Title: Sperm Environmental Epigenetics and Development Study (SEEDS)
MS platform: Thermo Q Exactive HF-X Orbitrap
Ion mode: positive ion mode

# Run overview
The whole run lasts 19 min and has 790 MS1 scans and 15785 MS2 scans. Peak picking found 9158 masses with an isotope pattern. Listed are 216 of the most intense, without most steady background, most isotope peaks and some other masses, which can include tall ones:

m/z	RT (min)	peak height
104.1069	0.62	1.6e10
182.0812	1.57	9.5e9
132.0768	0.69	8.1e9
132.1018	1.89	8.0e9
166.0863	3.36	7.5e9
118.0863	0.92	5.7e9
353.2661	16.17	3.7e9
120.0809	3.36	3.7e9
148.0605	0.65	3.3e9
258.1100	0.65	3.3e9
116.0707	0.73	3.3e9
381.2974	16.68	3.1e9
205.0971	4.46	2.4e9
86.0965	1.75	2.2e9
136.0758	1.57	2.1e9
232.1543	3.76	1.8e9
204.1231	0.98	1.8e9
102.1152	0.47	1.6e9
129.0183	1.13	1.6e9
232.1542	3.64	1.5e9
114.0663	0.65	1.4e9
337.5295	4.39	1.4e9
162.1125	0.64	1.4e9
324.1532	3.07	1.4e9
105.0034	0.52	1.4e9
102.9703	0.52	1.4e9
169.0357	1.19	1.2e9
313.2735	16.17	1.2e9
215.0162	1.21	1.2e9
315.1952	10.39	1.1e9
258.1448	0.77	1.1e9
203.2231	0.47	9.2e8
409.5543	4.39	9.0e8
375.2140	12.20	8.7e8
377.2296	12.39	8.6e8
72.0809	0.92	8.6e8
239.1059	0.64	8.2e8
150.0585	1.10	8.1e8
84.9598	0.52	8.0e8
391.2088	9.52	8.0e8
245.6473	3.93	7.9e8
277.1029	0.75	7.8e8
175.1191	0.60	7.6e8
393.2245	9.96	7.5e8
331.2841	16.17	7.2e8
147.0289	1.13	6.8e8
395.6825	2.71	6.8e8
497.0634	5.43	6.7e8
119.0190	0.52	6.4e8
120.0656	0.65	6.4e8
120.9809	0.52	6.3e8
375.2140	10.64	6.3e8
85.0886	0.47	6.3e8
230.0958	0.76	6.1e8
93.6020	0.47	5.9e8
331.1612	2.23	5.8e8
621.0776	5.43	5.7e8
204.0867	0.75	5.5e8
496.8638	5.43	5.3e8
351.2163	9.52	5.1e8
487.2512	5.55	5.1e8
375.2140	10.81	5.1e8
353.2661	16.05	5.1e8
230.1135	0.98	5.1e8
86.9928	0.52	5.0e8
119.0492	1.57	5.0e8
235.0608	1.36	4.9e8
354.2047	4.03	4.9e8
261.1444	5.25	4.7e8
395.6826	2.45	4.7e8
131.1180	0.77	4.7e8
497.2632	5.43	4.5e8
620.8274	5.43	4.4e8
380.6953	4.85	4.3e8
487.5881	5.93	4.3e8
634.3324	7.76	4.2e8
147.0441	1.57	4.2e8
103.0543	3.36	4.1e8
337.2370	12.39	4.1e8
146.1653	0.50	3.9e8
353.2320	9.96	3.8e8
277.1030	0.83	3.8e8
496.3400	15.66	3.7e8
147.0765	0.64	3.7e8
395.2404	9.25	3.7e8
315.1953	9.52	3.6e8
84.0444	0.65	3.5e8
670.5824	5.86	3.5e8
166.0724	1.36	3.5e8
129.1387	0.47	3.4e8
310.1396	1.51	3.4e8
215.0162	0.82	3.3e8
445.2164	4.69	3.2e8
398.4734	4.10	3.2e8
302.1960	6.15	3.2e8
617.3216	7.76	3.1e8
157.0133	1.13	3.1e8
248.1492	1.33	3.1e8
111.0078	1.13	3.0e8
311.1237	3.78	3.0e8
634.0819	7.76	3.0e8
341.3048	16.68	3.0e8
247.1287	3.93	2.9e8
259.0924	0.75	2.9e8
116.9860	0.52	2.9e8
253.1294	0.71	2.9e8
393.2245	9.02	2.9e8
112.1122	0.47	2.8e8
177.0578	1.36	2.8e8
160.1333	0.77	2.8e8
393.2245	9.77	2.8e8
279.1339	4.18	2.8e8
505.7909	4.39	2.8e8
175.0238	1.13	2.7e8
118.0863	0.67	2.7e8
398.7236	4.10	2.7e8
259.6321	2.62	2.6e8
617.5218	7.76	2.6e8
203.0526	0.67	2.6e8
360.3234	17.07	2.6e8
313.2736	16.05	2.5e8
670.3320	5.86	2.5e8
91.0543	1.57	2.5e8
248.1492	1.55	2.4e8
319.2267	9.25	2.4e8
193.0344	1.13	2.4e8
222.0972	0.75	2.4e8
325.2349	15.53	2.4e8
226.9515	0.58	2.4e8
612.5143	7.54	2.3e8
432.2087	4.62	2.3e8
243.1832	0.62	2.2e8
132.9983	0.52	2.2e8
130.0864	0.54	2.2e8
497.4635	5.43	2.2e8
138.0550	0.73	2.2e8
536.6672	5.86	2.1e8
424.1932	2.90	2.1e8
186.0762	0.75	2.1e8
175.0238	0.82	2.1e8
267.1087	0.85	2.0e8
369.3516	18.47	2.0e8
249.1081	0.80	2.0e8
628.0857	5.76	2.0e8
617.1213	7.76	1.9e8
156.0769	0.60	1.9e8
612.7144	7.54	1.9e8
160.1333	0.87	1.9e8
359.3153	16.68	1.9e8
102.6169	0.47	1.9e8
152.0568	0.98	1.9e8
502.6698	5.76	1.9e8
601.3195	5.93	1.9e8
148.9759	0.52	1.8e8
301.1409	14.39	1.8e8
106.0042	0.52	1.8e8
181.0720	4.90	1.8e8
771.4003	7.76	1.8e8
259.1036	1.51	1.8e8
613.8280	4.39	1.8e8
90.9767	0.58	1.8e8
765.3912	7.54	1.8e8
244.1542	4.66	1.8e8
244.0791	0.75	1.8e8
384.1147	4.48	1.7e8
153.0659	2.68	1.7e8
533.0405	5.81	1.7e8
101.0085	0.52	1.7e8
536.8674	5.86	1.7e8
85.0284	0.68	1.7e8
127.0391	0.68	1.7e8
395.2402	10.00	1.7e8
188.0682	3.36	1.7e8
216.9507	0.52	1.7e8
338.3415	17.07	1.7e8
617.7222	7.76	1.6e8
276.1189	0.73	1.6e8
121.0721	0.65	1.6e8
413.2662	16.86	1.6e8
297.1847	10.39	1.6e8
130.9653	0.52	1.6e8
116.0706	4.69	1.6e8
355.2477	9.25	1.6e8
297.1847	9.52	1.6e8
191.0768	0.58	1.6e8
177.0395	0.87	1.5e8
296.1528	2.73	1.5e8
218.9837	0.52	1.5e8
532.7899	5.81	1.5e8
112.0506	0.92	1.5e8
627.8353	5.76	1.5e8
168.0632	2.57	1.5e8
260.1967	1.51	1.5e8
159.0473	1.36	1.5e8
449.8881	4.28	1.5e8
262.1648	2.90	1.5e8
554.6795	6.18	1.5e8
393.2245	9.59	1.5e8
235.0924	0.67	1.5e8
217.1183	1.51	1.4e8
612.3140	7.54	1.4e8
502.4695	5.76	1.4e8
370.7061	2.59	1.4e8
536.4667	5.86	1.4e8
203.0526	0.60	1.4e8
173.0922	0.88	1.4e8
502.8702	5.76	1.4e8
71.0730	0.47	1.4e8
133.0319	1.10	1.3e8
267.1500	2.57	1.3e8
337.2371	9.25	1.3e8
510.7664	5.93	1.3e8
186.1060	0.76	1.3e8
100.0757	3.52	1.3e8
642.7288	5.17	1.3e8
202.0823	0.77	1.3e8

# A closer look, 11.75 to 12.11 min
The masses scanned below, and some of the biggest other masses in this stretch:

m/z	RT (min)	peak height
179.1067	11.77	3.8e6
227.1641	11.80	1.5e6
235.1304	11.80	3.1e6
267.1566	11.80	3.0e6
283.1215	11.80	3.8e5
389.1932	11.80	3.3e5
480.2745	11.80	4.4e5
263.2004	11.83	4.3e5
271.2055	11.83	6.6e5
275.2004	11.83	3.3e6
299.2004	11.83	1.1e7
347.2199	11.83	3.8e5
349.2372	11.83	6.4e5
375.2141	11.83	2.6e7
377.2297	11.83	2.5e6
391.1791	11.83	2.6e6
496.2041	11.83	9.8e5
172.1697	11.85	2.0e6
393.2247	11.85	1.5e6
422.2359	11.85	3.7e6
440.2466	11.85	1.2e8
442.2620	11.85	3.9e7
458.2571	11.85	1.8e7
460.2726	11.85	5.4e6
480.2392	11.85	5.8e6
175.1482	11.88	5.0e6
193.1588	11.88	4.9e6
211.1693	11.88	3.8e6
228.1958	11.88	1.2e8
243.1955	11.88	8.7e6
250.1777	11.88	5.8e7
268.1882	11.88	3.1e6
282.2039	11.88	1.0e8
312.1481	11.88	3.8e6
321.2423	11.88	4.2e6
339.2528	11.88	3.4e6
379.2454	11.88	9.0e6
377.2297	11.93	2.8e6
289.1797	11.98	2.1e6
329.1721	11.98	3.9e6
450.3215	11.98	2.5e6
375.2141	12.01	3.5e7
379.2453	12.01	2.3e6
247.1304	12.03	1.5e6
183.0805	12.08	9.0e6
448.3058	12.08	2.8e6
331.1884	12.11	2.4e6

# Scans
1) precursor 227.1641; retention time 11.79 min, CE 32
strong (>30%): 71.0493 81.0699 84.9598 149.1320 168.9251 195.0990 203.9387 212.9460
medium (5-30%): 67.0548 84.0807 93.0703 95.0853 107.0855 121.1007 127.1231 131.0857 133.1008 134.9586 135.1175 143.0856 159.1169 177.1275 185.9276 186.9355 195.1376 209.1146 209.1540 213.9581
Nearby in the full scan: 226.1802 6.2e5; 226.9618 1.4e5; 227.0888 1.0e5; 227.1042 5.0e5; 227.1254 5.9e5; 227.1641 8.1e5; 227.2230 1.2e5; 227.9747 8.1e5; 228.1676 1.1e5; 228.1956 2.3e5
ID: Low-mass fragments fit 149.1320 C11H17+, 135.1175 C10H15+, 121.1007 C9H13+, 107.0855 C8H11+, 95.0853 C7H11+, 93.0703 C7H9+, 81.0699 C6H9+, 71.0493 C4H7O+, 67.0548 C5H7+. The spectrum may be mixed.

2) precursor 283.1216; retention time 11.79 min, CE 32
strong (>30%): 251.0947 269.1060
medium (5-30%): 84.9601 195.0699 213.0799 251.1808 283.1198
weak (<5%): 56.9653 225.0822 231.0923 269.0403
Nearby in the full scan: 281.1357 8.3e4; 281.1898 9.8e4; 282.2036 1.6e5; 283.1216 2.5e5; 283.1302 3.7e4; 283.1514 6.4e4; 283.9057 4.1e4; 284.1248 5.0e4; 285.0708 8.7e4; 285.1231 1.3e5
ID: Mass differences fit CH4O to 251.0947. Candidate ion formulas, none certain: C14H20ClN2O2+, score 0.15.

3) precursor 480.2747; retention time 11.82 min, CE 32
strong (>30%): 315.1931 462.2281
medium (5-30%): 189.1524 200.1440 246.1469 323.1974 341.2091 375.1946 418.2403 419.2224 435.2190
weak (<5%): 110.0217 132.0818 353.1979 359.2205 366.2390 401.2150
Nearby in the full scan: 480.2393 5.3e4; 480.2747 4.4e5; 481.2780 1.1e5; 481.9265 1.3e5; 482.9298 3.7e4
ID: Ion formula probably C29H38NO5+. A better scan would help confirm this.

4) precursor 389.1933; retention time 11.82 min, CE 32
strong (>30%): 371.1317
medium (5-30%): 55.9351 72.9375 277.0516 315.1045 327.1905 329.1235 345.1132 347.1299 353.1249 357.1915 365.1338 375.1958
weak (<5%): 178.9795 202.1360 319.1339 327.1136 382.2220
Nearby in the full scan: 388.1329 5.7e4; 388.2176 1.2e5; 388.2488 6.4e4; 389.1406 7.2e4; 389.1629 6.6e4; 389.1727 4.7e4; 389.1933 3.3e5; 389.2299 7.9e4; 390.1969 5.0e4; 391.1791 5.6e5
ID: Ion formula probably C20H30NaO6+. A better scan would help confirm this. Much of the strong signal is not assigned to this ion.

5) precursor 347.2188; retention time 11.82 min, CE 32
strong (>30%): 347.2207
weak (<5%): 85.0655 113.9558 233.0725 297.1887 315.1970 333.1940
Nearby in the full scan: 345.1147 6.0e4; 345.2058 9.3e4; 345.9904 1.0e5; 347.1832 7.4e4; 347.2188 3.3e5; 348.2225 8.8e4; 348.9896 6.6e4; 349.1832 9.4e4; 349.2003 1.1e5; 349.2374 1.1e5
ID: Ion formula probably C19H32NaO4+. This ion alone may not settle the call.

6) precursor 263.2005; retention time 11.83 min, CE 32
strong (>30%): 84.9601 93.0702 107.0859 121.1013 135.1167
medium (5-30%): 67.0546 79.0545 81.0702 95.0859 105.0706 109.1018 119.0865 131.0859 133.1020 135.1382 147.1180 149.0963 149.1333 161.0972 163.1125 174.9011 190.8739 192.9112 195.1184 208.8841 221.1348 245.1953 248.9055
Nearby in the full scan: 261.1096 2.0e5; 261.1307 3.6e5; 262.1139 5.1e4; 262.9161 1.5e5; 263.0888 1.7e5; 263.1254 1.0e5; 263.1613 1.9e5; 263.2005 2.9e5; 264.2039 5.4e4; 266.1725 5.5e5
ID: Candidate ion formulas, none certain: C17H27O2+, score 0.72. Assuming C17H27O2+: assigned ions: 163.1125 C11H15O+, 161.0972 C11H13O+, 149.1333 C11H17+, 149.0963 C10H13O+, 135.1167 C10H15+, 133.1020 C10H13+, 131.0859 C10H11+, 121.1013 C9H13+, 119.0865 C9H11+, 109.1018 C8H13+, 107.0859 C8H11+, 105.0706 C8H9+, 95.0859 C7H11+, 93.0702 C7H9+, 81.0702 C6H9+, 79.0545 C6H7+, 67.0546 C5H7+. The spectrum may be mixed.

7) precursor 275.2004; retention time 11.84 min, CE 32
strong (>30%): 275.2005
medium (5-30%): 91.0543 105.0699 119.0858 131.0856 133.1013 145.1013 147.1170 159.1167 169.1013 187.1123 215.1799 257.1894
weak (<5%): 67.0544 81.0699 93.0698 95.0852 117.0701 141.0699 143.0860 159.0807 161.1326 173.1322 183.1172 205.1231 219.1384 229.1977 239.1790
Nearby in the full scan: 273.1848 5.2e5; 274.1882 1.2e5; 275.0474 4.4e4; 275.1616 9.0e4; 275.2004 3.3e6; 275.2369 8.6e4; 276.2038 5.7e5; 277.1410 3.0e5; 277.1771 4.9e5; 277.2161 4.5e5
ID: Ion formula C18H27O2+; adduct and structure open. (p = 1.00).
Peak formulas, by exact mass:
  67.0544 C5H7+
  81.0699 C6H9+
  91.0543 C7H7+
  93.0698 C7H9+
  95.0852 C7H11+
  105.0699 C8H9+
  117.0701 C9H9+
  119.0858 C9H11+
  131.0856 C10H11+
  133.1013 C10H13+
  141.0699 C11H9+
  143.0860 C11H11+
  145.1013 C11H13+
  147.1170 C11H15+
  159.0807 C11H11O+
  159.1167 C12H15+
  161.1326 C12H17+
  173.1322 C13H17+
  187.1123 C13H15O+
  205.1231 C13H17O2+
  215.1799 C16H23+
  219.1384 C14H19O2+
  239.1790 C18H23+
  257.1894 C18H25O+
  275.2005 C18H27O2+ precursor

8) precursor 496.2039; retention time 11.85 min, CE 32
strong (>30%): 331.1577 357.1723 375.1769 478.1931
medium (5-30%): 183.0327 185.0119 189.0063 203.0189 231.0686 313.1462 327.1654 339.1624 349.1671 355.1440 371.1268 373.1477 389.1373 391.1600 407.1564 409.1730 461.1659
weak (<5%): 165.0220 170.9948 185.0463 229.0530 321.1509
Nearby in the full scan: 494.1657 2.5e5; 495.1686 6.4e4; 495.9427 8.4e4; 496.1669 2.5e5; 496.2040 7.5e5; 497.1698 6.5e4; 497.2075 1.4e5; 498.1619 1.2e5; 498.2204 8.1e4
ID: Mass differences fit H2O to 478.1931, H2O + NH3 to 461.1659.

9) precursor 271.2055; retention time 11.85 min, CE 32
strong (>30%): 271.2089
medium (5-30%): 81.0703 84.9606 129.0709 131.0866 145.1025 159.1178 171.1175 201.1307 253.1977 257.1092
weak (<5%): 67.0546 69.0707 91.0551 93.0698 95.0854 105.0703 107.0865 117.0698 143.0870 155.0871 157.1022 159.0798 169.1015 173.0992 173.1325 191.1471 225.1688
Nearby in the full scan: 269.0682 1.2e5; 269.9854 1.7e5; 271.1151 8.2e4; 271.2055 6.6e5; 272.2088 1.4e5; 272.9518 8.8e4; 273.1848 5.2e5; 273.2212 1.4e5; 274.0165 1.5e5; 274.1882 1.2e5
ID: Low-mass fragments fit 173.1325 C13H17+, 171.1175 C13H15+, 169.1015 C13H13+, 117.0698 C9H9+, 105.0703 C8H9+, 95.0854 C7H11+, 93.0698 C7H9+, 81.0703 C6H9+, 67.0546 C5H7+.

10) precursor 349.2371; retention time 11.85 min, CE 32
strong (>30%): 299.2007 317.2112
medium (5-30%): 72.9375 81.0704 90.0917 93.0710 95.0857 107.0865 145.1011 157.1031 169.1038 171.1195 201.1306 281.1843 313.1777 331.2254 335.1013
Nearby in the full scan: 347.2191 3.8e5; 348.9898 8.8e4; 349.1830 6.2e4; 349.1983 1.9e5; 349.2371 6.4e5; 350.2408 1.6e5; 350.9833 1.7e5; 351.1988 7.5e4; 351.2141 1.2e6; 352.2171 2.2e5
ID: Ion formula C21H33O4+; adduct and structure open. A better scan would help confirm this. (p = 0.90).
Peak formulas, by exact mass:
  81.0704 C6H9+
  93.0710 C7H9+
  95.0857 C7H11+
  107.0865 C8H11+
  145.1011 C11H13+
  299.2007 C20H27O2+
  317.2112 C20H29O3+

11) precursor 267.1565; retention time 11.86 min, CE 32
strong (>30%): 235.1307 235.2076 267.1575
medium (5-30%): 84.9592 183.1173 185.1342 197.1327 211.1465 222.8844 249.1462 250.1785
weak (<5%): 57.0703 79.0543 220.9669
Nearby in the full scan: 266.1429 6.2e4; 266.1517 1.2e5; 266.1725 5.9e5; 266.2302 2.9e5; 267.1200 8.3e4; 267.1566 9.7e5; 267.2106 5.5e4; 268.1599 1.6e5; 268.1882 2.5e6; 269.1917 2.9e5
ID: C13H24NaO4+; most likely C13H24O4 as [M+Na]+. No structure assigned. A better scan would help confirm this. (p = 0.79).
Possible structures for C13H24O4 [M+Na]+ (probability):
  Brassylic acid, O=C(O)CCCCCCCCCCCC(=O)O (12%)
  something else (88%)
Peak formulas, by exact mass:
  57.0703 C4H9+
  79.0543 C6H7+
  235.1307 C12H20NaO3+
  249.1462 C13H22NaO3+
  267.1575 C13H24NaO4+ precursor

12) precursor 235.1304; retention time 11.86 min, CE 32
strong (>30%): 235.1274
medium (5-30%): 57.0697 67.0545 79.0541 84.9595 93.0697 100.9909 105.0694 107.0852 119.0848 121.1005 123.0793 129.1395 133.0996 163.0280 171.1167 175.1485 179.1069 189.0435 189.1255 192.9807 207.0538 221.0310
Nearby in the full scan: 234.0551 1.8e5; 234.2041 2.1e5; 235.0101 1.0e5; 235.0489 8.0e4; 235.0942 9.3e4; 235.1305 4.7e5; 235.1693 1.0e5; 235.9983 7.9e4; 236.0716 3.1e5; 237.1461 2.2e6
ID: Comes out with scan 11, which has this ion among its fragments, so it may be a piece broken off in the ion source. Without that clue: Mass differences fit CH2O2 to 189.1255. Low-mass fragments fit 107.0852 C8H11+, 105.0694 C8H9+, 93.0697 C7H9+, 79.0541 C6H7+, 67.0545 C5H7+, 57.0697 C4H9+.

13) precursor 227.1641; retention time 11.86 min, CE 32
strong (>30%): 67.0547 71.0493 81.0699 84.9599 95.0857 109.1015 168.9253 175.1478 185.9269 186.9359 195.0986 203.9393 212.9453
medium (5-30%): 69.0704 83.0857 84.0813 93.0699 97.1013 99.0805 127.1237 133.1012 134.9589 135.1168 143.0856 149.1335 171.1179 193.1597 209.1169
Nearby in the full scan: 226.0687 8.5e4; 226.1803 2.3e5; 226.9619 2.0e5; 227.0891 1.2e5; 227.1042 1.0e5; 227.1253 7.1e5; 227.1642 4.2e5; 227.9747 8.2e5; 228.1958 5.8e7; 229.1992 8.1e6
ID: Low-mass fragments fit 135.1168 C10H15+, 109.1015 C8H13+, 99.0805 C6H11O+, 97.1013 C7H13+, 95.0857 C7H11+, 93.0699 C7H9+, 83.0857 C6H11+, 81.0699 C6H9+, 71.0493 C4H7O+, 69.0704 C5H9+, 67.0547 C5H7+. The spectrum may be mixed.

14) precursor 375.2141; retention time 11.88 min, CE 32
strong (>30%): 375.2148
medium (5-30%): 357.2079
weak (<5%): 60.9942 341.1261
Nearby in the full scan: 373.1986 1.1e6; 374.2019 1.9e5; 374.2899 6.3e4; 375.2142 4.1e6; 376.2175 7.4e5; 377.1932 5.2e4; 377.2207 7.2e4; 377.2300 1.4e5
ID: Ion formula probably C20H32NaO5+.

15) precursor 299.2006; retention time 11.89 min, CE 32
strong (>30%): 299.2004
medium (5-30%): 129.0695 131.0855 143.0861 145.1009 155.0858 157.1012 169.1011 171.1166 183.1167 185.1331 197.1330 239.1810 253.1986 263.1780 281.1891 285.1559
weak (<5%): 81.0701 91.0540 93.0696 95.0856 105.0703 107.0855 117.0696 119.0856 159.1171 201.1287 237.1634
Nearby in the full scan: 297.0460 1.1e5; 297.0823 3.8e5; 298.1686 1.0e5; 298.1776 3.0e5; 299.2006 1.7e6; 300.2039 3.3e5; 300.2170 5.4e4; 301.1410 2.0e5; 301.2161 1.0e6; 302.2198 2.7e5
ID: Ion formula C20H27O2+; adduct and structure open. (p = 1.00).
Peak formulas, by exact mass:
  81.0701 C6H9+
  91.0540 C7H7+
  93.0696 C7H9+
  95.0856 C7H11+
  105.0703 C8H9+
  107.0855 C8H11+
  117.0696 C9H9+
  119.0856 C9H11+
  129.0695 C10H9+
  131.0855 C10H11+
  143.0861 C11H11+
  145.1009 C11H13+
  155.0858 C12H11+
  157.1012 C12H13+
  159.1171 C12H15+
  169.1011 C13H13+
  171.1166 C13H15+
  183.1167 C14H15+
  185.1331 C14H17+
  197.1330 C15H17+
  237.1634 C18H21+
  299.2004 C20H27O2+ precursor

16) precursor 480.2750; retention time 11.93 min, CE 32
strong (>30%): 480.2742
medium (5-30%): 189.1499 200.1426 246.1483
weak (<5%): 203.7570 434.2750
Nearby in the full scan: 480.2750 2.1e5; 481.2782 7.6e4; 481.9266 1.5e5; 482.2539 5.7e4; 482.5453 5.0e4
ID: C29H38NO5+; most likely C29H37NO5 as [M+H]+. No structure assigned. A better scan would help confirm this. (p = 0.70).
Peak formulas, by exact mass:
  200.1426 C14H18N+
  246.1483 C15H20NO2+
  480.2742 C29H38NO5+ precursor

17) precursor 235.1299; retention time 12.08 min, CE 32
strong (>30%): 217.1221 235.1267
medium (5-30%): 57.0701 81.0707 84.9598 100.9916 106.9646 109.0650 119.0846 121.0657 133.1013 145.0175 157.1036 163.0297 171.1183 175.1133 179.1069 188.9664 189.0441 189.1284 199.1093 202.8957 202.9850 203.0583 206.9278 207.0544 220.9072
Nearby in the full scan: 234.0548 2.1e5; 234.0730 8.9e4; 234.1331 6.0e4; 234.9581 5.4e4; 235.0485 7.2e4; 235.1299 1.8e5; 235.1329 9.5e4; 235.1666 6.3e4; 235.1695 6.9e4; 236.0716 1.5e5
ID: This mass peaks at the same time as that of scan 11, whose fragments include this mass, so it may be a piece broken off in the ion source. Without that clue: Low-mass fragments fit 109.0650 C7H9O+, 57.0701 C4H9+. The spectrum may be mixed.

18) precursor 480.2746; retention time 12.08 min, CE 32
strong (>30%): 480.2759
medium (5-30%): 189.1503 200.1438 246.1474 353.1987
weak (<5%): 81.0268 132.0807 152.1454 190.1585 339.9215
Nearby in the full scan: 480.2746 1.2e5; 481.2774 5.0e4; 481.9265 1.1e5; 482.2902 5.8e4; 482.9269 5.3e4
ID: C29H38NO5+; most likely C29H37NO5 as [M+H]+. No structure assigned. (p = 0.71).
Peak formulas, by exact mass:
  132.0807 C9H10N+
  190.1585 C13H20N+
  200.1438 C14H18N+
  353.1987 C22H27NO3+•
  480.2759 C29H38NO5+ precursor

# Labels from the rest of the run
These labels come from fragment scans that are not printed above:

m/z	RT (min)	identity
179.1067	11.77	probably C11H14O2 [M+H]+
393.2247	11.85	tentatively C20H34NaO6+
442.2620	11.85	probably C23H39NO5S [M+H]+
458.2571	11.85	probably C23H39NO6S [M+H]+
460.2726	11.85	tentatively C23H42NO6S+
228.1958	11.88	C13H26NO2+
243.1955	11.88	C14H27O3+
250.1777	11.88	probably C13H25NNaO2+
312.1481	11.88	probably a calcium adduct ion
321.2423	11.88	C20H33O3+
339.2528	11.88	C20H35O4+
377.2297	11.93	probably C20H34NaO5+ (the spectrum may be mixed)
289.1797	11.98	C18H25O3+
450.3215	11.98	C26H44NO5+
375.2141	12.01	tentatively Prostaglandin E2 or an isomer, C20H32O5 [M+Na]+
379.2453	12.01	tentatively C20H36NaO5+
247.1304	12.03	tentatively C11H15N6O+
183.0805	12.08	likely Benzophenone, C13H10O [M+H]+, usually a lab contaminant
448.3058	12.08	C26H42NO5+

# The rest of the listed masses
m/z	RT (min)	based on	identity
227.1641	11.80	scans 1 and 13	unlabelled
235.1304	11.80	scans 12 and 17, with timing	probably an in-source fragment of the molecule that gives 267.1566 (C13H24O4)
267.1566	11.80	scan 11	probably C13H24O4 [M+Na]+
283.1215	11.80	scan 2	unlabelled
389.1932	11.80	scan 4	tentatively C20H30NaO6+ (the spectrum may be mixed)
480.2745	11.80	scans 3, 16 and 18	probably C29H37NO5 [M+H]+
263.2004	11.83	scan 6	unlabelled
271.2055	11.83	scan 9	unlabelled
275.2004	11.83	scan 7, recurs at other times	C18H27O2+ (perhaps background, or a peak's tail)
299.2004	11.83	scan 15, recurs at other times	C20H27O2+ (perhaps background, or a peak's tail)
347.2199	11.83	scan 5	tentatively C19H32NaO4+
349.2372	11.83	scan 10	probably C21H33O4+
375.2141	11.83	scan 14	tentatively C20H32NaO5+
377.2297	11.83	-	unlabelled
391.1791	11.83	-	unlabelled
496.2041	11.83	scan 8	unlabelled
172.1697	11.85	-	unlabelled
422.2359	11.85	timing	probably [M+H-2H2O]+ of the molecule that gives 458.2571 (C23H39NO6S)
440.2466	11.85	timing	probably [M+H-H2O]+ of the molecule that gives 458.2571 (C23H39NO6S)
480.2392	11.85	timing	probably [M+Na]+ of the molecule that gives 458.2571 (C23H39NO6S)
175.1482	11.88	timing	probably [M+H-2H2O]+ of the molecule that gives 228.1958 (C13H22O2)
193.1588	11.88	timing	probably [M+H-H2O]+ of the molecule that gives 228.1958 (C13H22O2)
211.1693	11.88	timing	probably [M+H]+ of the molecule that gives 228.1958 (C13H22O2)
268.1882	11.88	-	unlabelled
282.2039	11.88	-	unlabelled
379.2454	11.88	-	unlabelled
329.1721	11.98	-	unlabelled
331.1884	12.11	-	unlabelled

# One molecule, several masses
- At 11.80 min, 2 masses probably come from one molecule, C13H24O4: 267.1566 [M+Na]+ and 235.1304 fragment.
- At 11.85 min, 4 masses probably come from one molecule, C23H39NO6S: 458.2571 [M+H]+, 480.2392 [M+Na]+, 440.2466 [M+H-H2O]+ and 422.2359 [M+H-2H2O]+.
- At 11.88 min, 4 masses probably come from one molecule, C13H22O2: 228.1958 [M+NH4]+, 211.1693 [M+H]+, 193.1588 [M+H-H2O]+ and 175.1482 [M+H-2H2O]+.